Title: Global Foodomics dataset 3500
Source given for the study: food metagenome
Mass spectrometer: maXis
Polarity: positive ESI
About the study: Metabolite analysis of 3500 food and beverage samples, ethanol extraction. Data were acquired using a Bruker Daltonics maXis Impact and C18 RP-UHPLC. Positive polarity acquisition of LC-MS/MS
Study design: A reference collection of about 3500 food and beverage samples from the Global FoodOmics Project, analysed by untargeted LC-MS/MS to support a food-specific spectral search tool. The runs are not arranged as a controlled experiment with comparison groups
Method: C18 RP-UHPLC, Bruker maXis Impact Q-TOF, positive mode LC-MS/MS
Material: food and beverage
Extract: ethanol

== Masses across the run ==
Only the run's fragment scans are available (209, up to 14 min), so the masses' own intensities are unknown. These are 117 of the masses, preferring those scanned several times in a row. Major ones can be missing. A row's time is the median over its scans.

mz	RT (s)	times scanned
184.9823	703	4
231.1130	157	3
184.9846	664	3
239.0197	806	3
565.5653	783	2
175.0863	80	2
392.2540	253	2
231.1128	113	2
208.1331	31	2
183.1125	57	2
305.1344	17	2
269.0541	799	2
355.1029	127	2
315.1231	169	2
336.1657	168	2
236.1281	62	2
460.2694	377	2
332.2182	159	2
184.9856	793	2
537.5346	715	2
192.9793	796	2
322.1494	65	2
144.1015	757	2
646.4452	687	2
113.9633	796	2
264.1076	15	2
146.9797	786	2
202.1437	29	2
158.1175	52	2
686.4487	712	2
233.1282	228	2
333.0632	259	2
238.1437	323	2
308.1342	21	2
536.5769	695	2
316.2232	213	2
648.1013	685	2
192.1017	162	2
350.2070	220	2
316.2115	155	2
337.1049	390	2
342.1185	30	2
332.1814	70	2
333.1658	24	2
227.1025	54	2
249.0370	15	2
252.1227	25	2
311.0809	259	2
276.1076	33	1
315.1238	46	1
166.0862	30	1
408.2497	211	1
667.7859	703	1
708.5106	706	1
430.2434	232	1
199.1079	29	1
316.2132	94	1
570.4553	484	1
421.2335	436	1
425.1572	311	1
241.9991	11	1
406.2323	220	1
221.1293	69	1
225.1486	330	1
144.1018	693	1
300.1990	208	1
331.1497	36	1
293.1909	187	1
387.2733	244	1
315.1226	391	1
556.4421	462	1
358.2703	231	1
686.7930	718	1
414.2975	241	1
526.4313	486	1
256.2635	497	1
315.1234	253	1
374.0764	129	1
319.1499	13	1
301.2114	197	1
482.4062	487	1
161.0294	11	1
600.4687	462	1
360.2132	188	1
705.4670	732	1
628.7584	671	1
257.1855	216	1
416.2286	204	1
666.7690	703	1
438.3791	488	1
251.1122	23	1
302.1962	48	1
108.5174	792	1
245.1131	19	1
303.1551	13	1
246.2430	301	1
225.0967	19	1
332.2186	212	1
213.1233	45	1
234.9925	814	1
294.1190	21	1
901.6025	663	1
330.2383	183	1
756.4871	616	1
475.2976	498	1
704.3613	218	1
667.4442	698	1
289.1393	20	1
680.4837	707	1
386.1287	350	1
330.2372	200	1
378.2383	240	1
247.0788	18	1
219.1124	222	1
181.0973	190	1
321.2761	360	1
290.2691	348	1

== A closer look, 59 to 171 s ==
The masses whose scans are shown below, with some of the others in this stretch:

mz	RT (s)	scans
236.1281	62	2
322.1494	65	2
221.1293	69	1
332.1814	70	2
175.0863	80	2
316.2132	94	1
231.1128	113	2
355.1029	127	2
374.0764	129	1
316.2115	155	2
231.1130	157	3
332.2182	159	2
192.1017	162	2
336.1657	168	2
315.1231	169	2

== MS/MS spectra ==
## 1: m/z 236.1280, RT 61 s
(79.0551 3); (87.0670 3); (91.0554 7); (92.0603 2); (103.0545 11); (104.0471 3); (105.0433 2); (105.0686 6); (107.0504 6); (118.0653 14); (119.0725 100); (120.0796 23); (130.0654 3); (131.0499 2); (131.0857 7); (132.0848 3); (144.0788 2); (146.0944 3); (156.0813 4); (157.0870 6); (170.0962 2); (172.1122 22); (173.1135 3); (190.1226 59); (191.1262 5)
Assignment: Likely formula C13H17NO3 ([M+H]+, ion C13H18NO3+). Likely class: Carboxylic acids and derivatives.
Peak assignments: 190.1226: C12H16NO+ (CH2O2 lost); 172.1122: C12H14N+ (CH2O2 + H2O lost); 131.0857: C10H11+; 119.0725: C8H9N+•; 118.0653: C8H8N+; 103.0545: C8H7+
Chance of each structure for C13H17NO3 [M+H]+: CC(=O)C(C)NC(Cc1ccccc1)C(=O)O (in silico) (19%); other (81%)

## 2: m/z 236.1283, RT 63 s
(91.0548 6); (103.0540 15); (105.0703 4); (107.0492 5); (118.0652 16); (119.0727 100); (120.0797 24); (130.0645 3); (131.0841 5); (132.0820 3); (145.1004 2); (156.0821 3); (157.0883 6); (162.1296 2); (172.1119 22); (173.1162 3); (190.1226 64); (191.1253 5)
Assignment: Likely formula C13H17NO3 ([M+H]+, ion C13H18NO3+).
Peak assignments: 190.1226: C12H16NO+ (CH2O2 lost); 172.1119: C12H14N+ (CH2O2 + H2O lost); 119.0727: C8H9N+•; 118.0652: C8H8N+; 107.0492: C7H7O+; 105.0703: C8H9+; 103.0540: C8H7+; 91.0548: C7H7+
Chance of each structure for C13H17NO3 [M+H]+: CC(=O)C(C)NC(Cc1ccccc1)C(=O)O (in silico) (19%); other (81%)

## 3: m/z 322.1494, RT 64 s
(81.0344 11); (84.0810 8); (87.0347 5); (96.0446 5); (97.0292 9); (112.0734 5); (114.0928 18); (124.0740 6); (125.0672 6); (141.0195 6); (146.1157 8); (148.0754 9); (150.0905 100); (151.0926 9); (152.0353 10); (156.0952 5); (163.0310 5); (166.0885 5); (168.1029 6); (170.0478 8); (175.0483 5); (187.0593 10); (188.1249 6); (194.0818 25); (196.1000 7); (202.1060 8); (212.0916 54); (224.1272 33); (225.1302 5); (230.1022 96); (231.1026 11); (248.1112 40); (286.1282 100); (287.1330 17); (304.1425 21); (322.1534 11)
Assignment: Likely formula C13H23NO8 ([M+H]+, ion C13H24NO8+).
Peak assignments: 286.1282: C13H20NO6+ (2 H2O lost); 248.1112: C10H18NO6+ (C3H6O2 lost); 230.1022: C10H16NO5+ (C3H8O3 lost); 224.1272: C12H18NO3+; 212.0916: C10H14NO4+; 202.1060: C9H16NO4+; 194.0818: C10H12NO3+; 187.0593: C8H11O5+; 168.1029: C9H14NO2+; 150.0905: C9H12NO+; 148.0754: C9H10NO+; 97.0292: C5H5O2+; 96.0446: C5H6NO+; 84.0810: C5H10N+; 81.0344: C5H5O+

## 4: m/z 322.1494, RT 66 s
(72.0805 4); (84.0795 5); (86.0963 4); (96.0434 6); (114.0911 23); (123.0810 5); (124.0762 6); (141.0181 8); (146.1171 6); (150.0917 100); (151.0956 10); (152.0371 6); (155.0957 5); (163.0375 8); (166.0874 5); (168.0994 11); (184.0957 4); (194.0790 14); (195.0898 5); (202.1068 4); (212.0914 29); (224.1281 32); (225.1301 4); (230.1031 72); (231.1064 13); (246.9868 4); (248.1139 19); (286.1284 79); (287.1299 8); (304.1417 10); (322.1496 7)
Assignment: Likely formula C13H23NO8 ([M+H]+, ion C13H24NO8+).
Peak assignments: 322.1496: C13H24NO8+ (precursor); 286.1284: C13H20NO6+ (2 H2O lost); 248.1139: C10H18NO6+ (C3H6O2 lost); 230.1031: C10H16NO5+ (C3H8O3 lost); 224.1281: C12H18NO3+; 212.0914: C10H14NO4+; 202.1068: C9H16NO4+; 150.0917: C9H12NO+; 146.1171: C7H16NO2+; 141.0181: C6H5O4+; 124.0762: C7H10NO+; 123.0810: C8H11O+; 114.0911: C6H12NO+; 96.0434: C5H6NO+

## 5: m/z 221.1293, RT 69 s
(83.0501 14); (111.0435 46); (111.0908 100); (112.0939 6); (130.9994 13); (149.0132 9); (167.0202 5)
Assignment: Low-mass fragments fit 111.0908 C6H11N2+. Tentative formulas, best first: C12H17N2O2+ 0.34.

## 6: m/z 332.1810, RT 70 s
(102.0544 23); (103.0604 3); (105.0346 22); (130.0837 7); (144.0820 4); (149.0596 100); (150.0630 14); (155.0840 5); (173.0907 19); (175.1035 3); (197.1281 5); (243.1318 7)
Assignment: Likely formula C14H25N3O6 ([M+H]+, ion C14H26N3O6+). This scan alone may not settle the call.
Peak assignments: 197.1281: C10H17N2O2+; 149.0596: C9H9O2+; 102.0544: C4H8NO2+

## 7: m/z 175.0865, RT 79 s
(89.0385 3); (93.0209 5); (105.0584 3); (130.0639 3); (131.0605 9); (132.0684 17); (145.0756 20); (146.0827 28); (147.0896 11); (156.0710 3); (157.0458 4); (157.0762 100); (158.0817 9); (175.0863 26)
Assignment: Likely formula C10H10N2O ([M+H]+, ion C10H11N2O+).
Peak assignments: 175.0863: C10H11N2O+ (precursor); 157.0762: C10H9N2+ (H2O lost); 145.0756: C9H9N2+ (CH2O lost); 132.0684: C8H8N2+•; 131.0605: C8H7N2+ (C2H4O lost)
Chance of each structure for C10H10N2O [M+H]+: 2,3-dihydro-1H-pyrrolo[1,2-a]benzimidazol-2-ol, OC1Cc2nc3ccccc3n2C1 (15%); 3-(1H-benzimidazol-2-yl)prop-2-en-1-ol, OCC=Cc1nc2ccccc2[nH]1 (4%); other (81%)

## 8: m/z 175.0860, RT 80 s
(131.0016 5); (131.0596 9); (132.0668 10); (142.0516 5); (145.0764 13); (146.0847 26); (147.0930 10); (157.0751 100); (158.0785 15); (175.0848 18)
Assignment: Likely formula C10H10N2O ([M+H]+, ion C10H11N2O+).
Peak assignments: 175.0848: C10H11N2O+ (precursor); 157.0751: C10H9N2+ (H2O lost); 146.0847: C9H10N2+•; 145.0764: C9H9N2+ (CH2O lost); 131.0596: C8H7N2+ (C2H4O lost)
Chance of each structure for C10H10N2O [M+H]+: 2,3-dihydro-1H-pyrrolo[1,2-a]benzimidazol-2-ol, OC1Cc2nc3ccccc3n2C1 (15%); 3-(1H-benzimidazol-2-yl)prop-2-en-1-ol, OCC=Cc1nc2ccccc2[nH]1 (4%); other (81%)

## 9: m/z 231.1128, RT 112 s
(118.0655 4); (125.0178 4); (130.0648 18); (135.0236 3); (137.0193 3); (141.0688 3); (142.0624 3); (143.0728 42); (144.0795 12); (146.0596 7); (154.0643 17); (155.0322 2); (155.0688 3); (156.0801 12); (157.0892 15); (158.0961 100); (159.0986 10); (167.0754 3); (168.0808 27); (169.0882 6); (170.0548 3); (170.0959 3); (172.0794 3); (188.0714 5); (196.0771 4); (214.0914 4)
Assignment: [M+H]+, C13H14N2O2, CC1NC(C(=O)O)Cc2c1[nH]c1ccccc21, Tetrahydroharman-3-carboxylic acid [level 2] Regioisomers cannot be ruled out by MS2. (Alkaloids and derivatives / Harmala alkaloids).
Peak assignments: 188.0714: C11H10NO2+ (C2H5N lost); 170.0959: C12H12N+ (CH3NO2 lost); 168.0808: C12H10N+ (CH5NO2 lost); 158.0961: C11H12N+ (C2H3NO2 lost); 157.0892: C11H11N+•; 156.0801: C11H10N+ (C2H5NO2 lost); 154.0643: C11H8N+ (C2H7NO2 lost); 146.0596: C9H8NO+ (C4H7NO lost); 143.0728: C10H9N+•; 130.0648: C9H8N+ indolylmethyl (quinolinium); 118.0655: C8H8N+

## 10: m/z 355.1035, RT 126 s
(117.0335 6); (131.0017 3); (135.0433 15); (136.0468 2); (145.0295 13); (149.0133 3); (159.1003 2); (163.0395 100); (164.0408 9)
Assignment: [M+H]+ of Chlorogenic Acid (C16H18O9); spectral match. O=C(C=Cc1ccc(O)c(O)c1)OC1CC(O)(C(=O)O)CC(O)C1O The spectrum does not separate it from Cryptochlorogenic acid (O=C(C=Cc1ccc(O)c(O)c1)OC1C(O)CC(O)(C(=O)O)CC1O).
Peak assignments: 163.0395: C9H7O3+; 135.0433: C8H7O2+; 117.0335: C8H5O+

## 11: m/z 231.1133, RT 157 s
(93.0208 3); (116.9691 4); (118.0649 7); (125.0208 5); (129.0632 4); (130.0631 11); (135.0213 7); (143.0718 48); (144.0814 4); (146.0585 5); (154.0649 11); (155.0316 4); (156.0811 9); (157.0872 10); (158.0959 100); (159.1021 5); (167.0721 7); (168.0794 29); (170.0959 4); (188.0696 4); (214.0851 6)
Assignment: Neutral formula C13H14N2O2 ([M+H]+); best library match Tetrahydroharman-3-carboxylic acid, SMILES CC1NC(C(=O)O)Cc2c1[nH]c1ccccc21. Belongs to Alkaloids and derivatives > Harmala alkaloids.
Peak assignments: 214.0851: C13H12NO2+ (NH3 lost); 188.0696: C11H10NO2+ (C2H5N lost); 170.0959: C12H12N+ (CH3NO2 lost); 158.0959: C11H12N+ (C2H3NO2 lost); 156.0811: C11H10N+ (C2H5NO2 lost); 154.0649: C11H8N+ (C2H7NO2 lost); 144.0814: C10H10N+ (C3H5NO2 lost); 118.0649: C8H8N+

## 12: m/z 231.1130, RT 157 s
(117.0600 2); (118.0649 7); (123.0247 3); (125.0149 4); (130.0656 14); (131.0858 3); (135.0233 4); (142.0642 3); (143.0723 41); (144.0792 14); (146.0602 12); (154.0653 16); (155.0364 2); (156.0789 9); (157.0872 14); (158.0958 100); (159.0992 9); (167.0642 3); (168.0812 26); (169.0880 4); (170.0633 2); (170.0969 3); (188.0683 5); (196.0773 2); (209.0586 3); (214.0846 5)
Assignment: [M+H]+ of Tetrahydroharman-3-carboxylic acid (C13H14N2O2); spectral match. CC1NC(C(=O)O)Cc2c1[nH]c1ccccc21 Isomers are not excluded.
Peak assignments: 170.0969: C12H12N+ (CH3NO2 lost); 168.0812: C12H10N+ (CH5NO2 lost); 158.0958: C11H12N+ (C2H3NO2 lost); 154.0653: C11H8N+ (C2H7NO2 lost); 146.0602: C9H8NO+ (C4H7NO lost); 143.0723: C10H9N+•; 142.0642: C10H8N+ (C3H7NO2 lost); 130.0656: C9H8N+ indolylmethyl (quinolinium); 118.0649: C8H8N+

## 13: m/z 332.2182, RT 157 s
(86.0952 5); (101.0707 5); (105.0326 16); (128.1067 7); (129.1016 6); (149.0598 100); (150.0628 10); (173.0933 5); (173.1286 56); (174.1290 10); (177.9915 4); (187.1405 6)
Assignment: Likely formula C15H29N3O5 ([M+H]+, ion C15H30N3O5+). This scan alone may not settle the call.
Peak assignments: 173.1286: C8H17N2O2+; 149.0598: C9H9O2+; 129.1016: C6H13N2O+; 128.1067: C7H14NO+; 105.0326: C7H5O+; 101.0707: C4H9N2O+
Chance of each structure for C15H29N3O5 [M+H]+: Thr-Val-Ile, CCC(C)C(NC(=O)C(NC(=O)C(N)C(C)O)C(C)C)C(=O)O (7%); Thr-Val-Leu, CC(C)CC(NC(=O)C(NC(=O)C(N)C(C)O)C(C)C)C(=O)O (3%); other (90%)

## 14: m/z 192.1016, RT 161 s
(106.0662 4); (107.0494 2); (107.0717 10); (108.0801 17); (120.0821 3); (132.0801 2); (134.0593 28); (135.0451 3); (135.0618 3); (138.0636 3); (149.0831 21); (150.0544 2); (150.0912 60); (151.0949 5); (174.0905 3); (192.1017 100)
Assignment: The ion is C11H14NO2+. Likely class: Pyridines and derivatives.
Peak assignments: 192.1017: C11H14NO2+ (precursor); 174.0905: C11H12NO+ (H2O lost); 150.0912: C9H12NO+ (C2H2O lost); 149.0831: C9H11NO+•; 134.0593: C8H8NO+ (C3H6O lost); 108.0801: C7H10N+ (C4H4O2 lost)

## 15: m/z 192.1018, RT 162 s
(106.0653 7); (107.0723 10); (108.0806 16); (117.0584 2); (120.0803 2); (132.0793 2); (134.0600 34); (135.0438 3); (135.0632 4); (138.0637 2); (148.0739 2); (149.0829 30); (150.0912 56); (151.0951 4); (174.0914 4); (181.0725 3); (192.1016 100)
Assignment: The ion is C11H14NO2+. Likely class: Pyridines and derivatives.
Peak assignments: 192.1016: C11H14NO2+ (precursor); 174.0914: C11H12NO+ (H2O lost); 150.0912: C9H12NO+ (C2H2O lost); 149.0829: C9H11NO+•; 135.0438: C8H7O2+ (C3H7N lost); 134.0600: C8H8NO+ (C3H6O lost); 108.0806: C7H10N+ (C4H4O2 lost); 107.0723: C7H9N+•; 106.0653: C7H8N+ (C4H6O2 lost)

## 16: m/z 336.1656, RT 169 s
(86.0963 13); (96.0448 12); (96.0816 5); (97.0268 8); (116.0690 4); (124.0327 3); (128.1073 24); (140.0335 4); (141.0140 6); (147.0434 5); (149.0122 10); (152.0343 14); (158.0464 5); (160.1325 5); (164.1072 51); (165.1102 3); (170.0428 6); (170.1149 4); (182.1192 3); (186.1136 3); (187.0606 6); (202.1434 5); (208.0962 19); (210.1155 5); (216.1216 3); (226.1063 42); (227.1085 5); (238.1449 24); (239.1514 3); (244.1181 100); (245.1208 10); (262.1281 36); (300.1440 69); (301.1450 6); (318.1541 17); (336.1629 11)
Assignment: Likely formula C14H25NO8 ([M+H]+, ion C14H26NO8+).
Peak assignments: 336.1629: C14H26NO8+ (precursor); 318.1541: C14H24NO7+ (H2O lost); 300.1440: C14H22NO6+ (2 H2O lost); 262.1281: C11H20NO6+ (C3H6O2 lost); 244.1181: C11H18NO5+ (C3H8O3 lost); 238.1449: C13H20NO3+; 226.1063: C11H16NO4+; 208.0962: C11H14NO3+; 202.1434: C10H20NO3+; 187.0606: C8H11O5+; 164.1072: C10H14NO+; 160.1325: C8H18NO2+; 152.0343: C7H6NO3+; 147.0434: C9H7O2+; 128.1073: C7H14NO+; 96.0816: C6H10N+; 96.0448: C5H6NO+; 86.0963: C5H12N+

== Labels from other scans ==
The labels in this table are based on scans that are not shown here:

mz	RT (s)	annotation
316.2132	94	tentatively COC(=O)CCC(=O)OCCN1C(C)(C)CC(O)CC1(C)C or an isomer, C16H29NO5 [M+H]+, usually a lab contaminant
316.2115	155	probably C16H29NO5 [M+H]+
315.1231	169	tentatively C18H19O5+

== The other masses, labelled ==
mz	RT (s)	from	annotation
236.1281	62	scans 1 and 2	probably C13H17NO3 [M+H]+
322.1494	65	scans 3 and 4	probably C13H23NO8 [M+H]+
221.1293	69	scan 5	no label
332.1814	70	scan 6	probably C14H25N3O6 [M+H]+
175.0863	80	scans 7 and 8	probably C10H10N2O [M+H]+
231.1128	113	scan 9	putatively Tetrahydroharman-3-carboxylic acid, C13H14N2O2 [M+H]+
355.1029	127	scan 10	putatively Chlorogenic Acid or an isomer, C16H18O9 [M+H]+
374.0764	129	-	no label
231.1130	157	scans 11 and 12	putatively Tetrahydroharman-3-carboxylic acid, C13H14N2O2 [M+H]+
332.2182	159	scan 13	probably C15H29N3O5 [M+H]+
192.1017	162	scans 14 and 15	C11H14NO2+
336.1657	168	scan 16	probably C14H25NO8 [M+H]+